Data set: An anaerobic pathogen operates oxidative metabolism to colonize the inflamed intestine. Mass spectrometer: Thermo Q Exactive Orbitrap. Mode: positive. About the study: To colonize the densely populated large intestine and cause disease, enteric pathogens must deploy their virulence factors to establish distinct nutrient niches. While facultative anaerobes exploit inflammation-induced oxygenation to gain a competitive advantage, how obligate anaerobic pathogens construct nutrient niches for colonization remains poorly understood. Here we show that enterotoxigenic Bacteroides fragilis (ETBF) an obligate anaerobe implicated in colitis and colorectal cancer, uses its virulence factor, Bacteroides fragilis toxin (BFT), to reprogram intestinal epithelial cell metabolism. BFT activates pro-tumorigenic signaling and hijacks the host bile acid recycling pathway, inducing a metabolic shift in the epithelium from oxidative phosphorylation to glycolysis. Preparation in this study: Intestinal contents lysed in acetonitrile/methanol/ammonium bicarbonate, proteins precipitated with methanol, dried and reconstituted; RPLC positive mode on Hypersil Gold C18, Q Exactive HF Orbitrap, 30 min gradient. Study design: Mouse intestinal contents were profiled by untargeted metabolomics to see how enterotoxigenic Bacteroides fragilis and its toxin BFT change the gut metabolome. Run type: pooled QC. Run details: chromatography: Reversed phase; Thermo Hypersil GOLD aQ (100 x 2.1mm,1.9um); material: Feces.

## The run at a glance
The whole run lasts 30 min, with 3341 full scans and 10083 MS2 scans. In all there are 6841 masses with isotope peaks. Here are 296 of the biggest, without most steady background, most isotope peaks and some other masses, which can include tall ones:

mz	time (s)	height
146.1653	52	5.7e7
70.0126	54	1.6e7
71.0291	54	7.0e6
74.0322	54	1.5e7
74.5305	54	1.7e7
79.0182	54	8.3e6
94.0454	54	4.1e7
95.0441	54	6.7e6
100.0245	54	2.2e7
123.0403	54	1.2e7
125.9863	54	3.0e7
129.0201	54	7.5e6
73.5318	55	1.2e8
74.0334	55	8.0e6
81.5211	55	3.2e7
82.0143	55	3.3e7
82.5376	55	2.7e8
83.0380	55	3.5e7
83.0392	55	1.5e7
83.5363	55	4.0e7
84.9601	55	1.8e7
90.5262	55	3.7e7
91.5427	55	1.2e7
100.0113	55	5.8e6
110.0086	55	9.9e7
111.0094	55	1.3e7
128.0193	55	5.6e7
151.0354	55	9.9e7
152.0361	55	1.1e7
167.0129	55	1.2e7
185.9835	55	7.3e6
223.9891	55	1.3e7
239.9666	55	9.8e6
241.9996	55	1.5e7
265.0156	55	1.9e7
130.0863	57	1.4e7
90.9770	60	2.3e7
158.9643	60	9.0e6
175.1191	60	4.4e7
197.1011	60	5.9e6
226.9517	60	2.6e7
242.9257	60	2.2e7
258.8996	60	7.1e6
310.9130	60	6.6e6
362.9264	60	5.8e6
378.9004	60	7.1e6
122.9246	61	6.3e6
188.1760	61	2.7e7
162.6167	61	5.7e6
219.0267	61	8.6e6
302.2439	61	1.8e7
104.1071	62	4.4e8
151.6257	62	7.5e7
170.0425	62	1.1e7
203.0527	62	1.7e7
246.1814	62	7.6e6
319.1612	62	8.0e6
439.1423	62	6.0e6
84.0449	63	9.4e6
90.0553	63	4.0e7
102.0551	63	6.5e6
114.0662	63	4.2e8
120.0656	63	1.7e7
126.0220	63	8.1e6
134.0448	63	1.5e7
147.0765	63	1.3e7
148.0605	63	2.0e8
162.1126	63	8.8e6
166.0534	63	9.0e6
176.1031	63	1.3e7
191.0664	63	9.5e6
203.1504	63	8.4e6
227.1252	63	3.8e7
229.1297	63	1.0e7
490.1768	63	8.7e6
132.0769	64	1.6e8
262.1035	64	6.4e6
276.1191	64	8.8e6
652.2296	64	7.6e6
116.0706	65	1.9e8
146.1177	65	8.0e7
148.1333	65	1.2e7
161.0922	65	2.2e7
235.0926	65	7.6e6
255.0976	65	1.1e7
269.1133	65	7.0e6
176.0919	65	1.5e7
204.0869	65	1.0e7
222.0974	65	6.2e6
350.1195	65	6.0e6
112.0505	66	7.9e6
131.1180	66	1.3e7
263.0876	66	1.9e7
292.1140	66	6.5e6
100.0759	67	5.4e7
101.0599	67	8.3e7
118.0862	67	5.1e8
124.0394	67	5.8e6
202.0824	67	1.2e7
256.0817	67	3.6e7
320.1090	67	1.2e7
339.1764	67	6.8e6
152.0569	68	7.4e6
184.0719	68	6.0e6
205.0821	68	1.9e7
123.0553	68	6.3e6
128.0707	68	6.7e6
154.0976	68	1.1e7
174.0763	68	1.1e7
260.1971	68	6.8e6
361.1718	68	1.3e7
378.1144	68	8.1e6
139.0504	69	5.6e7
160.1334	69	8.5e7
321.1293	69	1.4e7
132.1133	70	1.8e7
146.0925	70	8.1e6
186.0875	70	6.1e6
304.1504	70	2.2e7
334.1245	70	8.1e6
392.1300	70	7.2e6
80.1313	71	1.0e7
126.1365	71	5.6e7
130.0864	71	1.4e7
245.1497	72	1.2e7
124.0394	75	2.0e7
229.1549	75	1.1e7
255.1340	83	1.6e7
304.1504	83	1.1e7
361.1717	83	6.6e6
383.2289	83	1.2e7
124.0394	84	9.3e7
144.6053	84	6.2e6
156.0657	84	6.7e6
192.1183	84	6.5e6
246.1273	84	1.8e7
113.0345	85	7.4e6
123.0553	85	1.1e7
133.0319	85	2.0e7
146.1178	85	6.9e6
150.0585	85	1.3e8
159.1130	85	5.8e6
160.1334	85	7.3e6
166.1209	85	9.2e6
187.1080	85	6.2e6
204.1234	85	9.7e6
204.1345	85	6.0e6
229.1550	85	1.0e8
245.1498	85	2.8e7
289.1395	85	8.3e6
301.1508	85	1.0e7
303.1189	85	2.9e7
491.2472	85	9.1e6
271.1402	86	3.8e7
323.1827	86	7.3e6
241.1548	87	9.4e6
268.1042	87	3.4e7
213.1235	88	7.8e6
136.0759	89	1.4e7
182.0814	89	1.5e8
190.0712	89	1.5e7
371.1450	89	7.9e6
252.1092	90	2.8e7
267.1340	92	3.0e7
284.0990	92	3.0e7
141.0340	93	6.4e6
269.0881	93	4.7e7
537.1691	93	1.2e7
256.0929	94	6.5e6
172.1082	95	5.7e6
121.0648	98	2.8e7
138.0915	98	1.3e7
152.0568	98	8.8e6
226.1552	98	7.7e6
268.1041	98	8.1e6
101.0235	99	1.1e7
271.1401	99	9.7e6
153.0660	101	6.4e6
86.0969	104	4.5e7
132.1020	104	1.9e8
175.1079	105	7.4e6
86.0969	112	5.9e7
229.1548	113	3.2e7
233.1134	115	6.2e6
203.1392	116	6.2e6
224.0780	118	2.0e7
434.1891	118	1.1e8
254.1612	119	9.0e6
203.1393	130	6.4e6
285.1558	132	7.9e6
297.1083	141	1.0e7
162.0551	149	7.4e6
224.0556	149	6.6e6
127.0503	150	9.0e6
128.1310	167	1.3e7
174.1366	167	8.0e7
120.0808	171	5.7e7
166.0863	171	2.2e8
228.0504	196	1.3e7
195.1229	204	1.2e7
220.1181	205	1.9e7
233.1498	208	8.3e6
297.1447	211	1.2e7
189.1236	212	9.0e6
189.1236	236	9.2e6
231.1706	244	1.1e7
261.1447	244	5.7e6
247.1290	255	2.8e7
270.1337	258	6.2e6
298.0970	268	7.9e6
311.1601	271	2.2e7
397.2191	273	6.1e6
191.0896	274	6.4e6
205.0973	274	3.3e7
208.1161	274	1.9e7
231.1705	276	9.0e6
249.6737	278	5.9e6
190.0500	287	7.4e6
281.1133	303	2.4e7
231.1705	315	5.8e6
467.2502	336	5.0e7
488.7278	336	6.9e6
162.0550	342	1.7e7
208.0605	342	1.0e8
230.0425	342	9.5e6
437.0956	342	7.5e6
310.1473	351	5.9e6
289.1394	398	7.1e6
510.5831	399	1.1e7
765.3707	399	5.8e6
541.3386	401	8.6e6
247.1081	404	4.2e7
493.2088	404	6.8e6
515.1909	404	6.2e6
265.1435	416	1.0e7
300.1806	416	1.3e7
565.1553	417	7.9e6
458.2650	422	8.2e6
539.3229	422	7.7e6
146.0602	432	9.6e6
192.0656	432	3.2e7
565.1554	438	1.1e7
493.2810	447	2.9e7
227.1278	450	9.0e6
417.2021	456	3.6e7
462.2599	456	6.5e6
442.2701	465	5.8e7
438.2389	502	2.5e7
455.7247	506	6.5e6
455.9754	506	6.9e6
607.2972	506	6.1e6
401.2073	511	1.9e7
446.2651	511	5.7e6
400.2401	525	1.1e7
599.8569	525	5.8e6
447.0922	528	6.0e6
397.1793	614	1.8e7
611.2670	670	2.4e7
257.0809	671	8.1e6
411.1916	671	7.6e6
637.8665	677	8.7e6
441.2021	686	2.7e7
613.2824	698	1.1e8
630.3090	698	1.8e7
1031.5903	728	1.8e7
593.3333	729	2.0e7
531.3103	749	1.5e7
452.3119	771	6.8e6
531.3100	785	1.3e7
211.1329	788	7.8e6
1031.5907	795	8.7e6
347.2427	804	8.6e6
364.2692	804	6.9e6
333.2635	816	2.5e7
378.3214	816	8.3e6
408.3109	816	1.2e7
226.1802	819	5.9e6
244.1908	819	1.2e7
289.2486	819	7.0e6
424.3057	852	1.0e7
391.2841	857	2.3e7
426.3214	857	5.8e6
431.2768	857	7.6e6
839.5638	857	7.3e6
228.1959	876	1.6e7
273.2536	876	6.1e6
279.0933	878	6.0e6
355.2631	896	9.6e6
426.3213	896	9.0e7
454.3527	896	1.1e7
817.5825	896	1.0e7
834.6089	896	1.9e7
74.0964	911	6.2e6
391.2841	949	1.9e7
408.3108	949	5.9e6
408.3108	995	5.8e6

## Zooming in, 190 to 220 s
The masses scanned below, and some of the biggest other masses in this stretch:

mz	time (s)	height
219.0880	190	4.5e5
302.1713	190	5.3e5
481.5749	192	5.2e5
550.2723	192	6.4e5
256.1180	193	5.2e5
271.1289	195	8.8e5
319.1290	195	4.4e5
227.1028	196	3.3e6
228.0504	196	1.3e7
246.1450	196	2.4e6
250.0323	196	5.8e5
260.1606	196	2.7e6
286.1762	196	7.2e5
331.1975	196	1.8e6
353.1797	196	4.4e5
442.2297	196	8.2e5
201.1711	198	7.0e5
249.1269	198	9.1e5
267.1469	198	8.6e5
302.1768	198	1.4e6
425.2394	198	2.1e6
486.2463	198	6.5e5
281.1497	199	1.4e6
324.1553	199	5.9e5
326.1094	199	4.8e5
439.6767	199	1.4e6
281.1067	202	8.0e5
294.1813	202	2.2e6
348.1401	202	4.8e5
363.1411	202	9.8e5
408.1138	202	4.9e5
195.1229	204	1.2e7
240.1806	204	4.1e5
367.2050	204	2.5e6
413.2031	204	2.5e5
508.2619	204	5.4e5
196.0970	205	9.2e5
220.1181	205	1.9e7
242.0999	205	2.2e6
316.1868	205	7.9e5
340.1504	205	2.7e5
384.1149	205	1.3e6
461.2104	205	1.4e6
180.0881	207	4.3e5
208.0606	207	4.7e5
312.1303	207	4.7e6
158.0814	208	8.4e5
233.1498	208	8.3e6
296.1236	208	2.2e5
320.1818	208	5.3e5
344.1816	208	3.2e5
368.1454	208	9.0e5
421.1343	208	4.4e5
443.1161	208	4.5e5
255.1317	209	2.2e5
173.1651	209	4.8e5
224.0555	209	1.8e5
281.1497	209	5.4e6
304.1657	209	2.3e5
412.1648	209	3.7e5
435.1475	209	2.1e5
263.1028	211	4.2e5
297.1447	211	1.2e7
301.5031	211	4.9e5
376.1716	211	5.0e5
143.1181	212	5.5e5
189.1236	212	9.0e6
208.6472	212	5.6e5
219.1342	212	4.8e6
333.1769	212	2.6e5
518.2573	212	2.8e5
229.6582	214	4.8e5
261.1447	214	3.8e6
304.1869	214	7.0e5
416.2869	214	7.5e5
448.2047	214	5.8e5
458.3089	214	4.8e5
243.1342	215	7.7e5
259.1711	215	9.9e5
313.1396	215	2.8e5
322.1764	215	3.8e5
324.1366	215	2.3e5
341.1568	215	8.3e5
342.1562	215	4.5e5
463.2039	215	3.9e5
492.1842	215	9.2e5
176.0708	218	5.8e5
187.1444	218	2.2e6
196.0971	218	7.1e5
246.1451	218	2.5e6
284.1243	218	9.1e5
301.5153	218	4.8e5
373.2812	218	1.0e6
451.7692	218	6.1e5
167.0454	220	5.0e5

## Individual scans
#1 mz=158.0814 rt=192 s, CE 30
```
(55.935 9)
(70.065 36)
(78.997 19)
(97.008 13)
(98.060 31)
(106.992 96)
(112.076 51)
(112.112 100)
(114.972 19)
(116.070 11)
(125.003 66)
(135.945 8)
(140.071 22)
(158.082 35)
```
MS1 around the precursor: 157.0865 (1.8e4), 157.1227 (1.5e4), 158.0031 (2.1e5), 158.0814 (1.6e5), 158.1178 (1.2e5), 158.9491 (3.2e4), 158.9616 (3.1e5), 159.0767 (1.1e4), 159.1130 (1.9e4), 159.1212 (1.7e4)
Composition C7H12NO3+; not identified further. Some main peaks are unassigned, so the spectrum may be mixed. The spectrum may be mixed.

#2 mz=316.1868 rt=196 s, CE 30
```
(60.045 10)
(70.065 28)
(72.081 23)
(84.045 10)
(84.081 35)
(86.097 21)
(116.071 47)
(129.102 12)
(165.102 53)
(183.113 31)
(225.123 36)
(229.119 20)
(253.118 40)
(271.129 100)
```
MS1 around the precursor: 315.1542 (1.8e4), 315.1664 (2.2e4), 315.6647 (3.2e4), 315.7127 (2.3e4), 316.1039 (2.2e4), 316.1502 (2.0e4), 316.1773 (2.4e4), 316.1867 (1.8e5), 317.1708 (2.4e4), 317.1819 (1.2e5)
Best ion formula, uncertain: C14H26N3O5+. (p = 0.84).
Possible structures for C14H25N3O5 [M+H]+ (probability): 6% Leu-Ser-Pro, CC(C)CC(N)C(=O)NC(CO)C(=O)N1CCCC1C(=O)O | 5% Ser-Leu-Pro, CC(C)CC(NC(=O)C(N)CO)C(=O)N1CCCC1C(=O)O | 5% Thr-Val-Pro, CC(C)C(NC(=O)C(N)C(C)O)C(=O)N1CCCC1C(=O)O | 4% Ser-Ile-Pro, CCC(C)C(NC(=O)C(N)CO)C(=O)N1CCCC1C(=O)O | 80% not listed
Fragment ions: 60.045 C2H6NO+ | 70.065 C4H8N+ | 72.081 C4H10N+ | 84.045 C4H6NO+ | 84.081 C5H10N+ | 86.097 C5H12N+ | 116.071 C5H10NO2+ | 129.102 C6H13N2O+ | 165.102 C9H13N2O+ | 183.113 C9H15N2O2+ | 225.123 C11H17N2O3+ | 229.119 C10H17N2O4+ | 253.118 C12H17N2O4+ | 271.129 C12H19N2O5+

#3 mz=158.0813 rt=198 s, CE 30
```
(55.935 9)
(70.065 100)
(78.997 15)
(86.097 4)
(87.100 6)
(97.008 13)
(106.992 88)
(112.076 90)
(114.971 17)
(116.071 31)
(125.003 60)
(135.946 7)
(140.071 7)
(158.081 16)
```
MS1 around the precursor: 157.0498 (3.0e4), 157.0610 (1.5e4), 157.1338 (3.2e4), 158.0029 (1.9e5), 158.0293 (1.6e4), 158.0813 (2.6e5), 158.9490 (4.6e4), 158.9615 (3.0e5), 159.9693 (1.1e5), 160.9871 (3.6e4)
[M+H]+ of C7H11NO3, probably N-acetylproline, CC(=O)N1CCCC1C(=O)O. (p = 0.77). Class: Carboxylic acids and derivatives.
Possible structures for C7H11NO3 [M+H]+ (probability): 77% N-acetylproline, CC(=O)N1CCCC1C(=O)O | 3% 2-acetamidopent-4-enoic acid, C=CCC(NC(C)=O)C(=O)O | 20% not listed
Fragment ions: 70.065 C4H8N+ pyrrolinium (proline/pyrrolidine immonium) | 86.097 C5H12N+ | 112.076 C6H10NO+ | 116.071 C5H10NO2+ | 140.071 C7H10NO2+ | 158.081 C7H12NO3+ precursor

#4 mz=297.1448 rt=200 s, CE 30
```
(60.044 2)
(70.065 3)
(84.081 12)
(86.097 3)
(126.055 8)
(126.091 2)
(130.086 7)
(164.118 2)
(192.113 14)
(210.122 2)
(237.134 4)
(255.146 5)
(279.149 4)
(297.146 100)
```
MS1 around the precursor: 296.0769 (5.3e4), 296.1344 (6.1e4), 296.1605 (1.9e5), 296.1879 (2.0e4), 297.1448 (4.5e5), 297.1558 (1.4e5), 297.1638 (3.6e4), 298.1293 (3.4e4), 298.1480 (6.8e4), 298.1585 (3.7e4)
Likely formula C14H20N2O5 ([M+H]+, ion C14H21N2O5+). (p = 0.90). Class: Carboxylic acids and derivatives. A better scan would help confirm this.
Possible structures (probability): 6% CC(=O)NC(CCCCn1ccc(=O)c(O)c1C)C(=O)O as [M+H]+ (in silico) | 6% CC(=O)NC(CCCC[n+]1cc(O)cc(CO)c1)C(=O)O as [M]+ | 5% CC(=O)NC(CCCCn1cc(O)c(=O)cc1C)C(=O)O as [M+H]+ (in silico) | 83% not listed
Fragment ions: 60.044 C2H6NO+ | 70.065 C4H8N+ | 84.081 C5H10N+ | 86.097 C5H12N+ | 126.055 C6H8NO2+ | 126.091 C7H12NO+ | 130.086 C6H12NO2+ | 297.146 C14H21N2O5+ precursor

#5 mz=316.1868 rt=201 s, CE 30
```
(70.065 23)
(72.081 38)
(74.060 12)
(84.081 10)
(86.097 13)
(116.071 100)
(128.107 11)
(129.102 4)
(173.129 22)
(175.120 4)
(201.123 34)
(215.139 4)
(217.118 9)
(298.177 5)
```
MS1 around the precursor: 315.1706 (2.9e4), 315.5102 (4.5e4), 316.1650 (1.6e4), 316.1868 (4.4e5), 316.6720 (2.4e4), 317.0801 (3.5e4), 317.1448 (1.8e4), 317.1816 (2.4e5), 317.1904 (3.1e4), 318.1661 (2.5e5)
Tentatively Thr-Val-Pro, CC(C)C(NC(=O)C(N)C(C)O)C(=O)N1CCCC1C(=O)O or a related isomer (C14H25N3O5, [M+H]+). (p = 0.51). Class: Carboxylic acids and derivatives.
Possible structures for C14H25N3O5 [M+H]+ (probability): 24% Thr-Val-Pro, CC(C)C(NC(=O)C(N)C(C)O)C(=O)N1CCCC1C(=O)O | 9% Val-Thr-Pro, CC(C)C(N)C(=O)NC(C(=O)N1CCCC1C(=O)O)C(C)O | 67% not listed
Fragment ions: 70.065 C4H8N+ | 72.081 C4H10N+ | 74.060 C3H8NO+ | 84.081 C5H10N+ | 86.097 C5H12N+ | 116.071 C5H10NO2+ | 128.107 C7H14NO+ | 129.102 C6H13N2O+ | 173.129 C8H17N2O2+ | 201.123 C9H17N2O3+ | 215.139 C10H19N2O3+ | 217.118 C9H17N2O4+ | 298.177 C14H24N3O4+

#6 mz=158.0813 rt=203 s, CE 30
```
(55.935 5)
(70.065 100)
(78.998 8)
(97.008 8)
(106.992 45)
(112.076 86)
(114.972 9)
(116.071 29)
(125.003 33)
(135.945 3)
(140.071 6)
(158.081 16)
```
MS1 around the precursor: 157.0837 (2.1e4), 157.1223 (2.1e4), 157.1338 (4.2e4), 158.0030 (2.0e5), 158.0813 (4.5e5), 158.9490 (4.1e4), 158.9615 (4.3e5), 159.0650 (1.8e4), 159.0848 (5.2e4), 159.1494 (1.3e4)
[M+H]+ of C7H11NO3, probably N-acetylproline, CC(=O)N1CCCC1C(=O)O. (p = 0.78). Class: Carboxylic acids and derivatives.
Possible structures for C7H11NO3 [M+H]+ (probability): 78% N-acetylproline, CC(=O)N1CCCC1C(=O)O | 3% 2-acetamidopent-4-enoic acid, C=CCC(NC(C)=O)C(=O)O | 19% not listed
Fragment ions: 70.065 C4H8N+ pyrrolinium (proline/pyrrolidine immonium) | 112.076 C6H10NO+ | 116.071 C5H10NO2+ | 140.071 C7H10NO2+ | 158.081 C7H12NO3+ precursor

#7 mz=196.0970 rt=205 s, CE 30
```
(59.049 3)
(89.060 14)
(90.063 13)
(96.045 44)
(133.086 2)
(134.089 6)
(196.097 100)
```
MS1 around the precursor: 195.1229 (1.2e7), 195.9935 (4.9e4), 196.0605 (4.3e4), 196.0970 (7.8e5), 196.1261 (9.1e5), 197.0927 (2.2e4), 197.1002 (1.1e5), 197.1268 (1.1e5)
Best ion formula, uncertain: C10H14NO3+. (p = 0.88) The spectrum may be mixed.
Fragment ions: 59.049 C3H7O+ | 89.060 C4H9O2+ | 96.045 C5H6NO+ | 196.097 C10H14NO3+ precursor

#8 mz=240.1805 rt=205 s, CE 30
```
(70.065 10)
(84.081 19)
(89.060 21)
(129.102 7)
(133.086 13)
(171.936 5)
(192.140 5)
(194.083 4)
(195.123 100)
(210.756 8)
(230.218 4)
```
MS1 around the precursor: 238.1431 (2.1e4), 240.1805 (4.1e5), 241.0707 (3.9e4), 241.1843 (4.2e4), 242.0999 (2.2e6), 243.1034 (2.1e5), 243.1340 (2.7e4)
Best ion formula, uncertain: C10H26NO5+. The call may need more than this one scan. (p = 0.82).
Possible structures for C10H22O5 [M+NH4]+ (probability): 36% 3,6,9,12-Tetraoxatetradecan-1-ol, CCOCCOCCOCCOCCO | 64% not listed
Fragment ions: 89.060 C4H9O2+ | 195.123 C8H19O5+

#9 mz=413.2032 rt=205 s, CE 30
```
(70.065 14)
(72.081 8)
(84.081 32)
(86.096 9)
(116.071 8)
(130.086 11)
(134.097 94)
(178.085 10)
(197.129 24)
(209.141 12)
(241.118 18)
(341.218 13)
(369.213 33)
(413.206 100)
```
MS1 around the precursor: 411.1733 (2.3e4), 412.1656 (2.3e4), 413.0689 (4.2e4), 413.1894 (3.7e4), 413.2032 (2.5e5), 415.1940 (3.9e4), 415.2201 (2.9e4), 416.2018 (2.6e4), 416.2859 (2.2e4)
Tentatively Deoxypyridinoline, NC(CCc1c[n+](CCCCC(N)C(=O)O)cc(O)c1CC(N)C(=O)O)C(=O)[O-] (C18H28N4O7, [M+H]+). (p = 0.67).
Possible structures for C18H28N4O7 [M+H]+ (probability): 67% Deoxypyridinoline, NC(CCc1c[n+](CCCCC(N)C(=O)O)cc(O)c1CC(N)C(=O)O)C(=O)[O-] | 33% not listed
Fragment ions: 70.065 C4H8N+ | 72.081 C4H10N+ | 84.081 C5H10N+ | 86.096 C5H12N+ | 116.071 C5H10NO2+ | 130.086 C6H12NO2+ | 134.097 C9H12N+ | 178.085 C8H10N4O+• | 197.129 C10H17N2O2+ | 209.141 C10H17N4O+ | 241.118 C11H17N2O4+ | 341.218 C16H29N4O4+ | 369.213 C17H29N4O5+ | 413.206 C18H29N4O7+ precursor

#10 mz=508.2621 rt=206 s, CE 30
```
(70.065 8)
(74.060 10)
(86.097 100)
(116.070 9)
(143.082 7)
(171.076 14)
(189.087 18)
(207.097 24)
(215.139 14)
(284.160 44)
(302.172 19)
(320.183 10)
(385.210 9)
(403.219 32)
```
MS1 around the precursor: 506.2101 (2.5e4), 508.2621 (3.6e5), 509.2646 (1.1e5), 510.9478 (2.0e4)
Likely formula C20H37N5O10 ([M+H]+, ion C20H38N5O10+). (p = 0.84).
Fragment ions: 70.065 C4H8N+ | 74.060 C3H8NO+ | 86.097 C5H12N+ | 116.070 C5H10NO2+ | 143.082 C6H11N2O2+ | 171.076 C7H11N2O3+ | 189.087 C7H13N2O4+ | 207.097 C7H15N2O5+ | 215.139 C10H19N2O3+ | 284.160 C13H22N3O4+ | 302.172 C13H24N3O5+ | 320.183 C13H26N3O6+ | 403.219 C17H31N4O7+

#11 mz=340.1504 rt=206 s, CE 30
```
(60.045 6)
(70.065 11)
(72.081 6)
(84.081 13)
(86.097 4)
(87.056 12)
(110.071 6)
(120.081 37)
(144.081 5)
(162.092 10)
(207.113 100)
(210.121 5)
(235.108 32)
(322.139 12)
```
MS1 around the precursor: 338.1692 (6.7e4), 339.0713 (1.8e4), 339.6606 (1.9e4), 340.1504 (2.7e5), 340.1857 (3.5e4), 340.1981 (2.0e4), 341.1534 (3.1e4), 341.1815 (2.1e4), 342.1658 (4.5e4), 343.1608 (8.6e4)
Tentatively Ser-Phe-Ser, NC(CO)C(=O)NC(Cc1ccccc1)C(=O)NC(CO)C(=O)O or a related isomer (C15H21N3O6, [M+H]+). (p = 0.64). Class: Polypeptides.
Fragment ions: 60.045 C2H6NO+ | 70.065 C4H8N+ | 72.081 C4H10N+ | 84.081 C5H10N+ | 86.097 C5H12N+ | 87.056 C3H7N2O+ | 110.071 C5H8N3+ | 120.081 C8H10N+ | 144.081 C10H10N+ | 162.092 C10H12NO+ | 207.113 C11H15N2O2+ | 235.108 C12H15N2O3+ | 322.139 C15H20N3O5+

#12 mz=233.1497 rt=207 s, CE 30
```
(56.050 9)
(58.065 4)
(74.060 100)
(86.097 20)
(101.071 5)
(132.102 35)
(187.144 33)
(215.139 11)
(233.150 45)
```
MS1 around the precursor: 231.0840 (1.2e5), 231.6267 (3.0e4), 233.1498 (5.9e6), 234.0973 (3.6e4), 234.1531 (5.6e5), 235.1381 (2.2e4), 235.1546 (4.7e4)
Likely formula C10H20N2O4 ([M+H]+, ion C10H21N2O4+). (p = 0.99). Class: Carboxylic acids and derivatives.
Fragment ions: 56.050 C3H6N+ | 58.065 C3H8N+ | 74.060 C3H8NO+ | 86.097 C5H12N+ | 101.071 C4H9N2O+ | 132.102 C6H14NO2+ | 187.144 C9H19N2O2+ | 215.139 C10H19N2O3+ | 233.150 C10H21N2O4+ precursor

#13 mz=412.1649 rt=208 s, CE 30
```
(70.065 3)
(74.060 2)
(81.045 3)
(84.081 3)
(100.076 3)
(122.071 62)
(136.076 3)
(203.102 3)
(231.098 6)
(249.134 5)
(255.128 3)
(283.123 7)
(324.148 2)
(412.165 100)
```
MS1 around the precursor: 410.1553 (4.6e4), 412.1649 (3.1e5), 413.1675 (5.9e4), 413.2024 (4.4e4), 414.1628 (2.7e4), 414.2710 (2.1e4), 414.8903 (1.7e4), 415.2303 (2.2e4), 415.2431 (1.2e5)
Mass differences fit C5H7NO3 to 283.123. By mass alone: 136.076 C8H10NO+, 122.071 C6H8N3+. Ranked ion formulas (unconfirmed): C17H26N5O5S+, score 0.47. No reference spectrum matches.

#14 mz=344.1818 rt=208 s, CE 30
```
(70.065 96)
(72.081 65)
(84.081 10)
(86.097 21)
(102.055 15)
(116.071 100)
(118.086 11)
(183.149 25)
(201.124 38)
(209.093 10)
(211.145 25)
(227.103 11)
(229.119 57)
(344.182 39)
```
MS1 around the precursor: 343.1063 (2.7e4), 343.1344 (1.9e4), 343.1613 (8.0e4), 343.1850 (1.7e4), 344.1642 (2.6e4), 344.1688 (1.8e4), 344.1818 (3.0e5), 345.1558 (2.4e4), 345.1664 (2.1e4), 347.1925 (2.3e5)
Tentatively Glu-Val-Pro, CC(C)C(NC(=O)C(N)CCC(=O)O)C(=O)N1CCCC1C(=O)O or a related isomer (C15H25N3O6, [M+H]+). (p = 0.57). Class: Carboxylic acids and derivatives.
Fragment ions: 70.065 C4H8N+ | 72.081 C4H10N+ | 84.081 C5H10N+ | 86.097 C5H12N+ | 102.055 C4H8NO2+ | 116.071 C5H10NO2+ | 118.086 C5H12NO2+ | 183.149 C10H19N2O+ | 201.124 C9H17N2O3+ | 209.093 C10H13N2O3+ | 211.145 C11H19N2O2+ | 227.103 C10H15N2O4+ | 229.119 C10H17N2O4+ | 344.182 C15H26N3O6+ precursor

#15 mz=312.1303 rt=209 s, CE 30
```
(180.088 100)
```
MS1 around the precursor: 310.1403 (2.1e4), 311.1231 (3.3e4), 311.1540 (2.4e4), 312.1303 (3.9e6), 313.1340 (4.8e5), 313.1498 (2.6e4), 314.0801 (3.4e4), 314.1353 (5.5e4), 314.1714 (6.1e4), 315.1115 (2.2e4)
Likely N2,N2-Dimethylguanosine, CN(C)c1nc2c(ncn2C2OC(CO)C(O)C2O)c(=O)[nH]1 or a close isomer (C12H17N5O5, [M+H]+). (p = 0.70). Class: Purine nucleosides. A better scan would help confirm this.
Possible structures for C12H17N5O5 [M+H]+ (probability): 34% N2,N2-Dimethylguanosine, CN(C)c1nc2c(ncn2C2OC(CO)C(O)C2O)c(=O)[nH]1 | 66% not listed
Fragment ions: 180.088 C7H10N5O+

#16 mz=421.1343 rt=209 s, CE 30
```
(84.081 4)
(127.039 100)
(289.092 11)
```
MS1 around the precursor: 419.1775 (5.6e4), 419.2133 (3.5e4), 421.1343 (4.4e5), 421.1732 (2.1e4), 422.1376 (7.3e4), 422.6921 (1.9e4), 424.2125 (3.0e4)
C17H24O12, [M+H]+, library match (level 2). SMILES Cc1occc(=O)c1OC1OC(COC2OCC(O)(CO)C2O)C(O)C(O)C1O Regioisomers cannot be ruled out by MS2. Class: Organic oxygen compounds / Organooxygen compounds.
Fragment ions: 127.039 C6H7O3+ | 289.092 C12H17O8+

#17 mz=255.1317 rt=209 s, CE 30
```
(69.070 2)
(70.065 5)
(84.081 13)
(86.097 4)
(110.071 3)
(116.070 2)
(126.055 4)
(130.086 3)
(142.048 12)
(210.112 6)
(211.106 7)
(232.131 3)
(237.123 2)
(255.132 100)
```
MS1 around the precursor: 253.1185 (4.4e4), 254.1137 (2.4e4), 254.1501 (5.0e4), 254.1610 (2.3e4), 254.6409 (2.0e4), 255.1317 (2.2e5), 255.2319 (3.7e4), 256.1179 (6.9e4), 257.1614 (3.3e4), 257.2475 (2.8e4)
Likely formula C10H20N2O4 ([M+Na]+, ion C10H20N2NaO4+). (p = 0.87). Class: Carboxylic acids and derivatives.
Fragment ions: 69.070 C5H9+ | 70.065 C4H8N+ | 84.081 C5H10N+ | 86.097 C5H12N+ | 116.070 C5H10NO2+ | 126.055 C6H8NO2+ | 130.086 C6H12NO2+ | 142.048 C4H9NNaO3+ | 211.106 C8H16N2NaO3+ | 255.132 C10H20N2NaO4+ precursor

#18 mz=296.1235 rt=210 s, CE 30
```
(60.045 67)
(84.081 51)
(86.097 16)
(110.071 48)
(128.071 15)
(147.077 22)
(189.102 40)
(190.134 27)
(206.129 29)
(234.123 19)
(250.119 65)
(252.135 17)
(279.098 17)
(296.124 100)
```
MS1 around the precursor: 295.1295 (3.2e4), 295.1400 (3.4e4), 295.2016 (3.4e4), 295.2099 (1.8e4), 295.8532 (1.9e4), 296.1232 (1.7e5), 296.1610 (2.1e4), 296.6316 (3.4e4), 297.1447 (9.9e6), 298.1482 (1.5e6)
Mass differences fit CH2O2 to 250.119. Ranked ion formulas (unconfirmed): C13H18N3O5+, score 0.76. If right, neutral C13H17N3O5, [M+H]+. Under C13H18N3O5+: assigned ions: 279.098 C13H15N2O5+, 252.135 C12H18N3O3+, 250.119 C12H16N3O3+, 234.123 C12H16N3O2+, 206.129 C11H16N3O+, 190.134 C11H16N3+, 189.102 C11H13N2O+, 147.077 C5H11N2O3+, 128.071 C6H10NO2+, 110.071 C5H8N3+, 86.097 C5H12N+, 84.081 C5H10N+, 60.045 C2H6NO+. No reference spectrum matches.

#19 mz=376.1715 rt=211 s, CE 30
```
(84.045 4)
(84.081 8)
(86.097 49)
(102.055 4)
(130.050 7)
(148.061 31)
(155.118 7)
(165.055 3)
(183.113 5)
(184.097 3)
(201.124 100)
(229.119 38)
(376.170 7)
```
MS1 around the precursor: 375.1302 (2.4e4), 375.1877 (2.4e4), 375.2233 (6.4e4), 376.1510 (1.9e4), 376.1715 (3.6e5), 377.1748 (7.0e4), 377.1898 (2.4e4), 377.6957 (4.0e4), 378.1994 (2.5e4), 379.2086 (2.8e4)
Likely formula C15H25N3O8 ([M+H]+, ion C15H26N3O8+). (p = 0.98).
Possible structures for C15H25N3O8 [M+H]+ (probability): 11% Asp-Ile-Glu, CCC(C)C(NC(=O)C(N)CC(=O)O)C(=O)NC(CCC(=O)O)C(=O)O | 9% Asp-Leu-Glu, CC(C)CC(NC(=O)C(N)CC(=O)O)C(=O)NC(CCC(=O)O)C(=O)O | 4% CC(C)CC(NC(=O)CC(N)C(=O)O)C(=O)NC(CCC(=O)O)C(=O)O (in silico) | 76% not listed
Fragment ions: 84.045 C4H6NO+ | 84.081 C5H10N+ | 86.097 C5H12N+ | 102.055 C4H8NO2+ | 130.050 C5H8NO3+ | 148.061 C5H10NO4+ | 155.118 C8H15N2O+ | 183.113 C9H15N2O2+ | 201.124 C9H17N2O3+ | 229.119 C10H17N2O4+ | 376.170 C15H26N3O8+ precursor

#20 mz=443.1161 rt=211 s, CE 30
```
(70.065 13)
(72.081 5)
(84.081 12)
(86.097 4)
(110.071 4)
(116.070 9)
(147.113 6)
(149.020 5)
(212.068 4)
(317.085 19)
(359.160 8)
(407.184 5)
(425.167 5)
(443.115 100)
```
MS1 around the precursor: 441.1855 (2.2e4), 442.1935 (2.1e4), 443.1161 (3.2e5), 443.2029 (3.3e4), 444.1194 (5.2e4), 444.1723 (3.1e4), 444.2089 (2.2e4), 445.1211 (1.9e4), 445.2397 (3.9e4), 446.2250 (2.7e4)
Elutes with scan 16, and the two masses fit one molecule, C17H24O12, as [M+H]+ there and [M+Na]+ here. Going by this scan only: By mass alone: 147.113 C6H15N2O2+, 116.070 C5H10NO2+, 110.071 C5H8N3+, 86.097 C5H12N+, 84.081 C5H10N+, 72.081 C4H10N+, 70.065 C4H8N+. No formula scored well. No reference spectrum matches.

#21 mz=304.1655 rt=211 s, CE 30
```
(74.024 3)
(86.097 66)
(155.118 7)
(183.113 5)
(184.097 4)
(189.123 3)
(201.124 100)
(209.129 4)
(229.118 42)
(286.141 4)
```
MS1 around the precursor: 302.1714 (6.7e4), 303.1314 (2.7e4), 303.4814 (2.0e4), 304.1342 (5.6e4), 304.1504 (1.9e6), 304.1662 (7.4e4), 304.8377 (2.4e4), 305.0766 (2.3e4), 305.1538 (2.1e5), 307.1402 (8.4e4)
Best ion formula, uncertain: C16H22N3O3+. This ion alone may not settle the call. (p = 0.62) The spectrum may be mixed.
Fragment ions: 86.097 C5H12N+ | 155.118 C8H15N2O+ | 183.113 C9H15N2O2+ | 184.097 C9H14NO3+ | 201.124 C9H17N2O3+

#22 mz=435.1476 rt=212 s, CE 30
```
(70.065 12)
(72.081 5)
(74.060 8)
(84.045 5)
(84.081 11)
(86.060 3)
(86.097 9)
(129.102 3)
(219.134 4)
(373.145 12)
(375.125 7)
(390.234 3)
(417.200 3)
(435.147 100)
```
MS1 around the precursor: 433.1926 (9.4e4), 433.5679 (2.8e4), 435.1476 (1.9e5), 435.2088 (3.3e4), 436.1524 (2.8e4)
By mass alone: 129.102 C6H13N2O+, 86.097 C5H12N+, 86.060 C4H8NO+, 84.081 C5H10N+, 84.045 C4H6NO+, 74.060 C3H8NO+, 72.081 C4H10N+, 70.065 C4H8N+. No formula scored well. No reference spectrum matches.

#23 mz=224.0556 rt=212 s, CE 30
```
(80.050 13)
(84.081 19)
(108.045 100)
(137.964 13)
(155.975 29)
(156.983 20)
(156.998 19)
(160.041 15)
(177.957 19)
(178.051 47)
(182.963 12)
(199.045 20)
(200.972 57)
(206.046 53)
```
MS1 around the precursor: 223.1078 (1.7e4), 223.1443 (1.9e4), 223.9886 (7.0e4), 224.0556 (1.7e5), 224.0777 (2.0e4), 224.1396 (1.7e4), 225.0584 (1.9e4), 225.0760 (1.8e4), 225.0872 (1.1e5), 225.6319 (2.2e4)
Best ion formula, uncertain: C10H10NO5+. The call may need more than this one scan.

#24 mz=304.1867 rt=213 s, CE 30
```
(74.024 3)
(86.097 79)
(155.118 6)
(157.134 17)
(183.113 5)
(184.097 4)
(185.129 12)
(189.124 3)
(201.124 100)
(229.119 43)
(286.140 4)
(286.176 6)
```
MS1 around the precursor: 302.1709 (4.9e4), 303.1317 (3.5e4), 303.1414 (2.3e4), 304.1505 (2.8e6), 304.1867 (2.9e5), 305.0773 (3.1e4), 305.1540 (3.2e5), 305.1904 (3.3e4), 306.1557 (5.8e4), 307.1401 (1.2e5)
Likely formula C13H25N3O5 ([M+H]+, ion C13H26N3O5+). (p = 0.99).
Fragment ions: 86.097 C5H12N+ | 155.118 C8H15N2O+ | 157.134 C8H17N2O+ | 183.113 C9H15N2O2+ | 185.129 C9H17N2O2+ | 201.124 C9H17N2O3+ | 229.119 C10H17N2O4+ | 286.176 C13H24N3O4+

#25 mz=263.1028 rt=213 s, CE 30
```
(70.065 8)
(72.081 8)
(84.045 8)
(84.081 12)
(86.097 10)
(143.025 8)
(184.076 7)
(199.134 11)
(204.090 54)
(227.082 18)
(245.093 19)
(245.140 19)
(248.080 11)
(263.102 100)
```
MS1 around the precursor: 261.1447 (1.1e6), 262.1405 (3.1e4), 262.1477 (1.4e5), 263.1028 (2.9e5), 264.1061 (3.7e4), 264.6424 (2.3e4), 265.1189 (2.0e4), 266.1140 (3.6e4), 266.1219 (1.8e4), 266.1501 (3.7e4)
Best ion formula, uncertain: C13H15N2O4+. (p = 0.61).
Fragment ions: 70.065 C4H8N+ | 72.081 C4H10N+ | 84.045 C4H6NO+ | 84.081 C5H10N+ | 184.076 C12H10NO+ | 204.090 C11H12N2O2+• | 227.082 C13H11N2O2+ | 245.093 C13H13N2O3+ | 248.080 C12H12N2O4+• | 263.102 C13H15N2O4+ precursor

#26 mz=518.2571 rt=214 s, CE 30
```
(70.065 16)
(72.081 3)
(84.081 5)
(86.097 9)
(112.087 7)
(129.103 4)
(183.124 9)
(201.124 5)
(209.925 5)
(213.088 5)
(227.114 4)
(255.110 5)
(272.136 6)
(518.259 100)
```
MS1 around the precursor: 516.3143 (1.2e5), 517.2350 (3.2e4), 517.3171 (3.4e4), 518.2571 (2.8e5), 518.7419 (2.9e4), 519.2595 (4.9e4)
By mass alone: 129.103 C6H13N2O+, 112.087 C5H10N3+, 86.097 C5H12N+, 84.081 C5H10N+, 72.081 C4H10N+, 70.065 C4H8N+. Ranked ion formulas (unconfirmed): C20H36N7O9+, score 0.29. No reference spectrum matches.

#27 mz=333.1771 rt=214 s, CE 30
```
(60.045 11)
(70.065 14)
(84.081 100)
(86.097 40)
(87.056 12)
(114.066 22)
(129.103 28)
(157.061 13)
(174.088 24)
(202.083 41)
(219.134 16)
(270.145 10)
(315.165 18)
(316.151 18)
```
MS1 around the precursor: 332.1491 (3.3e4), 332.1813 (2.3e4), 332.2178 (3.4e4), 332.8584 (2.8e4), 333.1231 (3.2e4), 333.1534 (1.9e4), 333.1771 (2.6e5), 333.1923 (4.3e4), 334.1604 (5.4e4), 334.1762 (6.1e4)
Likely formula C13H24N4O6 ([M+H]+, ion C13H25N4O6+). (p = 0.94).
Possible structures for C13H24N4O6 [M+H]+ (probability): 7% CCC(C)C(NC(=O)CNC(=O)CNC(=O)C(N)CO)C(=O)O (in silico) | 6% CC(C)CC(NC(=O)CNC(=O)CNC(=O)C(N)CO)C(=O)O (in silico) | 4% Ser-Asn-Ile, CCC(C)C(NC(=O)C(CC(N)=O)NC(=O)C(N)CO)C(=O)O | 4% Ser-Asn-Leu, CC(C)CC(NC(=O)C(CC(N)=O)NC(=O)C(N)CO)C(=O)O | 79% not listed
Fragment ions: 60.045 C2H6NO+ | 70.065 C4H8N+ | 84.081 C5H10N+ | 86.097 C5H12N+ | 87.056 C3H7N2O+ | 114.066 C4H8N3O+ | 129.103 C6H13N2O+ | 157.061 C6H9N2O3+ | 174.088 C6H12N3O3+ | 202.083 C7H12N3O4+ | 219.134 C9H19N2O4+ | 270.145 C12H20N3O4+ | 316.151 C13H22N3O6+

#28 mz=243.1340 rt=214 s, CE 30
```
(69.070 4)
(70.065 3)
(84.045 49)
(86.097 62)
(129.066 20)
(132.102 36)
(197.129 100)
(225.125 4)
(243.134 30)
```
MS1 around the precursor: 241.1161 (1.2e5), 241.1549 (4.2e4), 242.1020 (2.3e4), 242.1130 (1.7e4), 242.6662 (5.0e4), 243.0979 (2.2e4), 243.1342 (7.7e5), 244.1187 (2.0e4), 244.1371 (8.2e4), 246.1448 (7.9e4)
Composition C11H19N2O4+; not identified further. (p = 1.00).
Fragment ions: 69.070 C5H9+ | 84.045 C4H6NO+ | 86.097 C5H12N+ | 129.066 C5H9N2O2+ | 132.102 C6H14NO2+ | 197.129 C10H17N2O2+ | 243.134 C11H19N2O4+ precursor

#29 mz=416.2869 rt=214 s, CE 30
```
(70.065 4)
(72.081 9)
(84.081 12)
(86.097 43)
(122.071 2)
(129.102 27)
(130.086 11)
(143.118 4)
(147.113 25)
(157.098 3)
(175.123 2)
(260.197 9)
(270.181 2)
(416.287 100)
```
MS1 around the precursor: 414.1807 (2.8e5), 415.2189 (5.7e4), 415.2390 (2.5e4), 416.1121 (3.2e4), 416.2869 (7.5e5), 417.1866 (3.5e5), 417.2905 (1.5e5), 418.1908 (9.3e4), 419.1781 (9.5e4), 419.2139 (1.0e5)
Likely formula C19H37N5O5 ([M+H]+, ion C19H38N5O5+). (p = 0.99).
Fragment ions: 70.065 C4H8N+ | 72.081 C4H10N+ | 84.081 C5H10N+ | 86.097 C5H12N+ | 122.071 C6H8N3+ | 129.102 C6H13N2O+ | 130.086 C6H12NO2+ | 143.118 C7H15N2O+ | 147.113 C6H15N2O2+ | 157.098 C7H13N2O2+ | 175.123 C11H15N2+ | 260.197 C12H26N3O3+ | 270.181 C13H24N3O3+ | 416.287 C19H38N5O5+ precursor

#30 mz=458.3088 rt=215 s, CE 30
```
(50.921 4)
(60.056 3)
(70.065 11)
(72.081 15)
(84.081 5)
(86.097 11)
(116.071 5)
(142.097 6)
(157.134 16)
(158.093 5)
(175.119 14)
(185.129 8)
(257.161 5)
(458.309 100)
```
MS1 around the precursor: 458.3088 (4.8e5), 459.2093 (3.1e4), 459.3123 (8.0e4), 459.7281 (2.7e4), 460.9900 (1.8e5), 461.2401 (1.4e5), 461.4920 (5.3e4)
Likely formula C20H39N7O5 ([M+H]+, ion C20H40N7O5+). (p = 0.92). Class: Polypeptides.
Fragment ions: 70.065 C4H8N+ | 72.081 C4H10N+ | 84.081 C5H10N+ | 86.097 C5H12N+ | 116.071 C5H10NO2+ | 142.097 C6H12N3O+ | 157.134 C8H17N2O+ | 158.093 C6H12N3O2+ | 175.119 C6H15N4O2+ | 185.129 C9H17N2O2+ | 257.161 C11H21N4O3+ | 458.309 C20H40N7O5+ precursor

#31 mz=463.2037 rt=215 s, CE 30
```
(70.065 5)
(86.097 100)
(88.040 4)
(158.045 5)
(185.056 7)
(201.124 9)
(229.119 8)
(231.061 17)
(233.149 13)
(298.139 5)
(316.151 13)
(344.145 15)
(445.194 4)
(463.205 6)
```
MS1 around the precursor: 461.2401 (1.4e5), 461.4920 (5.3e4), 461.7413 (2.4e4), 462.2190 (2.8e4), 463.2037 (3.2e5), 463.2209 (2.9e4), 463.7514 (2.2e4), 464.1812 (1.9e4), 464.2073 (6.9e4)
Likely formula C18H30N4O10 ([M+H]+, ion C18H31N4O10+). (p = 1.00).
Fragment ions: 70.065 C4H8N+ | 86.097 C5H12N+ | 158.045 C6H8NO4+ | 185.056 C7H9N2O4+ | 201.124 C9H17N2O3+ | 229.119 C10H17N2O4+ | 231.061 C8H11N2O6+ | 233.149 C10H21N2O4+ | 298.139 C13H20N3O5+ | 316.151 C13H22N3O6+ | 344.145 C14H22N3O7+ | 445.194 C18H29N4O9+ | 463.205 C18H31N4O10+ precursor

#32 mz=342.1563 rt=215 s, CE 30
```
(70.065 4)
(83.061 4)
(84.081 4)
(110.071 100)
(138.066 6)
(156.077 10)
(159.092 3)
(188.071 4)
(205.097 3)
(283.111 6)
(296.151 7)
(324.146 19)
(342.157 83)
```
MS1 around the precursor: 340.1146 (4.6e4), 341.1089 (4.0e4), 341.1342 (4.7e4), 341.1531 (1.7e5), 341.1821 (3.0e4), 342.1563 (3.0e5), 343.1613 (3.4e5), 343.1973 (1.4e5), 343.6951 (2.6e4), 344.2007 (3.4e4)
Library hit: His Trp from METLIN; C17H19N5O3; [M+H]+; NC(Cc1c[nH]cn1)C(=O)NC(Cc1c[nH]c2ccccc12)C(=O)O. Belongs to Organic acids and derivatives / Carboxylic acids and derivatives.
Fragment ions: 83.061 C4H7N2+ (*Cc1c[nH]cn1) | 110.071 C5H8N3+ histidine immonium | 138.066 C6H8N3O+ (*C(=O)C(N)Cc1c[nH]cn1) | 156.077 C6H10N3O2+ | 159.092 C10H11N2+ tryptophan immonium | 188.071 C11H10NO2+ (*C(Cc1c[nH]c2ccccc12)C(=O)O) | 205.097 C11H13N2O2+ (*NC(Cc1c[nH]c2ccccc12)C(=O)O) | 296.151 C16H18N5O+ | 324.146 C17H18N5O2+ | 342.157 C17H20N5O3+ precursor

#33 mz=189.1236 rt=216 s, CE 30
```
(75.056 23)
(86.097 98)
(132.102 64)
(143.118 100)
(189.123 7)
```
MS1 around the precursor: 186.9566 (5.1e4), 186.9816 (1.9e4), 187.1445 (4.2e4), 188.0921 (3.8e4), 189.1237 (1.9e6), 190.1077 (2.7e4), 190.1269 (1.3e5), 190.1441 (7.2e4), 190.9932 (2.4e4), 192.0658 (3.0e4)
Composition C8H17N2O3+; not identified further. (p = 1.00). Class: Carboxylic acids and derivatives.
Fragment ions: 75.056 C2H7N2O+ | 86.097 C5H12N+ | 132.102 C6H14NO2+ | 143.118 C7H15N2O+ | 189.123 C8H17N2O3+ precursor

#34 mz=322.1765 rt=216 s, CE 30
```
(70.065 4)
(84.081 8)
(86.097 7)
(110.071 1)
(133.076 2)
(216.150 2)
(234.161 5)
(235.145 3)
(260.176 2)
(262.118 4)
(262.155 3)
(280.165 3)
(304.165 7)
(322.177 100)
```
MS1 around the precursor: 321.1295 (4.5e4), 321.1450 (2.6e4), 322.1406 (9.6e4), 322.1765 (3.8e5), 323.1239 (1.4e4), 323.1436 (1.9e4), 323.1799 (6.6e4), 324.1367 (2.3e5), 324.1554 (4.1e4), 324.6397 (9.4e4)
Composition C16H24N3O4+; not identified further. (p = 0.99).
Fragment ions: 70.065 C4H8N+ | 84.081 C5H10N+ | 86.097 C5H12N+ | 110.071 C5H8N3+ | 133.076 C8H9N2+ | 216.150 C13H18N3+ | 234.161 C13H20N3O+ | 235.145 C13H19N2O2+ | 260.176 C15H22N3O+ | 262.118 C13H16N3O3+ | 262.155 C14H20N3O2+ | 280.165 C14H22N3O3+ | 304.165 C16H22N3O3+ | 322.177 C16H24N3O4+ precursor

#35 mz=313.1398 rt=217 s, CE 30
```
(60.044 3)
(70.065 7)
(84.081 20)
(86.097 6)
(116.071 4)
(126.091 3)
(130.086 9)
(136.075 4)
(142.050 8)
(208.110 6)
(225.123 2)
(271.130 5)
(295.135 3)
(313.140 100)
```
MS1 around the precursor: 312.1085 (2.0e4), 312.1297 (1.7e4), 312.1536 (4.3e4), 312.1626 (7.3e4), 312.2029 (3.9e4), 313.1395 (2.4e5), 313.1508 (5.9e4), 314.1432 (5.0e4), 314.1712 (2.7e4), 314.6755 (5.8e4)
Best ion formula, uncertain: C14H21N2O6+. This ion alone may not settle the call. (p = 0.86).
Fragment ions: 60.044 C2H6NO+ | 70.065 C4H8N+ | 84.081 C5H10N+ | 86.097 C5H12N+ | 116.071 C5H10NO2+ | 126.091 C7H12NO+ | 130.086 C6H12NO2+ | 136.075 C8H10NO+ | 142.050 C6H8NO3+ | 208.110 C12H16O3+• | 225.123 C11H17N2O3+ | 271.130 C12H19N2O5+ | 313.140 C14H21N2O6+ precursor

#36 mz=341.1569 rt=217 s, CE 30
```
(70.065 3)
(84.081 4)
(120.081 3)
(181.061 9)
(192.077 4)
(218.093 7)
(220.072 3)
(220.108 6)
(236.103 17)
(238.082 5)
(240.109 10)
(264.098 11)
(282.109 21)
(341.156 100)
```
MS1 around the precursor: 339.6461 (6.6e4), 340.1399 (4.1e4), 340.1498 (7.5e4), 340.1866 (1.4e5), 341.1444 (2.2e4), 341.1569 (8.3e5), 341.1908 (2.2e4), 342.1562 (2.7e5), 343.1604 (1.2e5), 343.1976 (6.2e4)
Level 4: C13H20N6O5 | [M+H]+.
Fragment ions: 70.065 C4H8N+ | 84.081 C5H10N+ | 120.081 C8H10N+ | 181.061 C8H9N2O3+ | 192.077 C9H10N3O2+ | 218.093 C11H12N3O2+ | 220.072 C10H10N3O3+ | 220.108 C11H14N3O2+ | 236.103 C11H14N3O3+ | 238.082 C10H12N3O4+ | 240.109 C9H14N5O3+ | 264.098 C12H14N3O4+ | 282.109 C12H16N3O5+ | 341.156 C13H21N6O5+ precursor

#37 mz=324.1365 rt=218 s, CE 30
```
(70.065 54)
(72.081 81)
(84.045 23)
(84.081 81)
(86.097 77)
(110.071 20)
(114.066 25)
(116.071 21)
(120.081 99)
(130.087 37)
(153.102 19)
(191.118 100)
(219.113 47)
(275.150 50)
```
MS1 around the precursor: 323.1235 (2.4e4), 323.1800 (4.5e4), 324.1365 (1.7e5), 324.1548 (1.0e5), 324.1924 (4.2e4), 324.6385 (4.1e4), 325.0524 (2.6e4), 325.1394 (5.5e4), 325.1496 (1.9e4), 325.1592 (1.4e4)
Best ion formula, uncertain: C15H20N3O5+. The selected precursor is its M+2 isotope peak. (p = 0.77) The spectrum may be mixed.

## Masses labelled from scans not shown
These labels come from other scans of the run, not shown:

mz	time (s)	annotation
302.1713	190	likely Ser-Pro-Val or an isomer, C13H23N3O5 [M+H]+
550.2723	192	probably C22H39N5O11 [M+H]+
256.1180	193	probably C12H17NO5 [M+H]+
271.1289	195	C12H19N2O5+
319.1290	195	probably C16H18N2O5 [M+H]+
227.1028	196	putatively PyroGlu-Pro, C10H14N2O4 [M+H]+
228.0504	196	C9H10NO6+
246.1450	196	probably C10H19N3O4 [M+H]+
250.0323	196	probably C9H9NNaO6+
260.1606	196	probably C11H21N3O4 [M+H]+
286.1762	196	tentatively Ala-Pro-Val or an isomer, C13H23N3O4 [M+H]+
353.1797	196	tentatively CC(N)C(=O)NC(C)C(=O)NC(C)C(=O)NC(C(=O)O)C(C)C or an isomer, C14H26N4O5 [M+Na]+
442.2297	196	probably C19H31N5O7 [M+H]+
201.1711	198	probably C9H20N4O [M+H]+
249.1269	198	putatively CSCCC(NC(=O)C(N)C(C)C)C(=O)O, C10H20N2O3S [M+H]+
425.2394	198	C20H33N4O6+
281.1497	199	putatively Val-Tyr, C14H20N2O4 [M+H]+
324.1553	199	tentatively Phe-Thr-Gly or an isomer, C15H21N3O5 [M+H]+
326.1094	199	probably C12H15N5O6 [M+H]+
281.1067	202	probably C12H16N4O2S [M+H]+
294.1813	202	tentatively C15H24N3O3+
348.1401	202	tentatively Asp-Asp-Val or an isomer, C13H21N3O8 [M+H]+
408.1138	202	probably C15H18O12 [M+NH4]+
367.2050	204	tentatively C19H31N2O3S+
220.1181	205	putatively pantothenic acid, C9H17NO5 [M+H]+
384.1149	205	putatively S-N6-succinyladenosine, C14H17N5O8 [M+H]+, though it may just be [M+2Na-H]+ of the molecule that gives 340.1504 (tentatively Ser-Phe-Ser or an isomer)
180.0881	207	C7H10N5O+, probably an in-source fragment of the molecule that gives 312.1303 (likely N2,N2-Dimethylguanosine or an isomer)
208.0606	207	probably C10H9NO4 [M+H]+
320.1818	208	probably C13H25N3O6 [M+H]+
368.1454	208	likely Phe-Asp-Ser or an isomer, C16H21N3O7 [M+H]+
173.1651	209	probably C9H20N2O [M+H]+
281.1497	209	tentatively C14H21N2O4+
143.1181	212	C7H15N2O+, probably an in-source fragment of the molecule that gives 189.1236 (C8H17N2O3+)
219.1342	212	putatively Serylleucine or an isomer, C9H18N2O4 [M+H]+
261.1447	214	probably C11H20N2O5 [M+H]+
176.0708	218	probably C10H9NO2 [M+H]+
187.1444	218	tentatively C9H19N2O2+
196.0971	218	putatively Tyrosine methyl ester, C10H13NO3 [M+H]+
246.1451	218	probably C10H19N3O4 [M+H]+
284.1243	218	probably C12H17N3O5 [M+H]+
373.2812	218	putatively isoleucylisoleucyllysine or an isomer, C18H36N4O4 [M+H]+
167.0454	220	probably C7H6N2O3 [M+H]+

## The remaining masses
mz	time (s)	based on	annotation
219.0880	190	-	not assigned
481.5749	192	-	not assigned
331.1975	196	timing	probably [M+H]+ of the molecule that gives 353.1797 (C14H26N4O5)
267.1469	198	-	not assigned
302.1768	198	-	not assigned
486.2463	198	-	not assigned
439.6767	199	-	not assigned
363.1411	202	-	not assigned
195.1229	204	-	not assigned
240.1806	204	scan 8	tentatively C10H26NO5+
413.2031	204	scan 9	tentatively Deoxypyridinoline, C18H28N4O7 [M+H]+
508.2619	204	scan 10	probably C20H37N5O10 [M+H]+
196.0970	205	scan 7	tentatively C10H14NO3+ (the spectrum may be mixed)
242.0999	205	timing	probably [M+Na]+ of the molecule that gives 220.1181 (putatively pantothenic acid)
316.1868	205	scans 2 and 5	tentatively Thr-Val-Pro or an isomer, C14H25N3O5 [M+H]+
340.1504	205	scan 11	tentatively Ser-Phe-Ser or an isomer, C15H21N3O6 [M+H]+
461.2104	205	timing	probably [2M+Na]+ of the molecule that gives 220.1181 (putatively pantothenic acid)
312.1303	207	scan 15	likely N2,N2-Dimethylguanosine or an isomer, C12H17N5O5 [M+H]+
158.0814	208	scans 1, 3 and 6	likely N-acetylproline, C7H11NO3 [M+H]+
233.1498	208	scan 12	probably C10H20N2O4 [M+H]+
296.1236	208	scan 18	not assigned
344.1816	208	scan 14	tentatively Glu-Val-Pro or an isomer, C15H25N3O6 [M+H]+
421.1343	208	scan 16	putatively Cc1occc(=O)c1OC1OC(COC2OCC(O)(CO)C2O)C(O)C(O)C1O or an isomer, C17H24O12 [M+H]+
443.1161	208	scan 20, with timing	probably [M+Na]+ of the molecule that gives 421.1343 (C17H24O12)
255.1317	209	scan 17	probably C10H20N2O4 [M+Na]+
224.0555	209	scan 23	tentatively C10H10NO5+
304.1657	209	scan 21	tentatively C16H22N3O3+ (the spectrum may be mixed)
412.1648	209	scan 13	not assigned
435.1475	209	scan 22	not assigned
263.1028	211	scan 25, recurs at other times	tentatively C13H15N2O4+ (perhaps background, or a peak's tail)
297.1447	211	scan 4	probably C14H20N2O5 [M+H]+
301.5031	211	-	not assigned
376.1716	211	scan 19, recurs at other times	probably C15H25N3O8 [M+H]+ (perhaps background, or a peak's tail)
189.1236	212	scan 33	C8H17N2O3+
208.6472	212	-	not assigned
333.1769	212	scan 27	probably C13H24N4O6 [M+H]+
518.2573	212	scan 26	not assigned
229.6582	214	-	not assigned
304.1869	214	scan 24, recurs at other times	probably C13H25N3O5 [M+H]+ (perhaps background, or a peak's tail)
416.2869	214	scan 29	probably C19H37N5O5 [M+H]+
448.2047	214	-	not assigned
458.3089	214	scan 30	probably C20H39N7O5 [M+H]+
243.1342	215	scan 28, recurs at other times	C11H19N2O4+ (perhaps background, or a peak's tail)
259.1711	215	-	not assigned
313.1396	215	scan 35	tentatively C14H21N2O6+
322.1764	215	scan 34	C16H24N3O4+
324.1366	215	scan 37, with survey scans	probably an isotope peak of 322.1399
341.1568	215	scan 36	probably C13H20N6O5 [M+H]+
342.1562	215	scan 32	putatively His Trp from METLIN, C17H19N5O3 [M+H]+
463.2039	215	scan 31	probably C18H30N4O10 [M+H]+
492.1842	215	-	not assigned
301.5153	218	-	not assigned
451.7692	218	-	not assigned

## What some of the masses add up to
- At 196 s, 2 masses probably come from one molecule, tentatively CC(N)C(=O)NC(C)C(=O)NC(C)C(=O)NC(C(=O)O)C(C)C or an isomer (C14H26N4O5): 353.1797 [M+Na]+ and 331.1975 [M+H]+.
- At 205 s, 3 masses probably come from one molecule, putatively pantothenic acid (C9H17NO5): 220.1181 [M+H]+, 242.0999 [M+Na]+ and 461.2104 [2M+Na]+.
- At 207 s, 2 masses probably come from one molecule, likely N2,N2-Dimethylguanosine or an isomer (C12H17N5O5): 312.1303 [M+H]+ and 180.0881 fragment.
- At 208 s, 2 masses probably come from one molecule, putatively Cc1occc(=O)c1OC1OC(COC2OCC(O)(CO)C2O)C(O)C(O)C1O or an isomer (C17H24O12): 421.1343 [M+H]+ and 443.1161 [M+Na]+.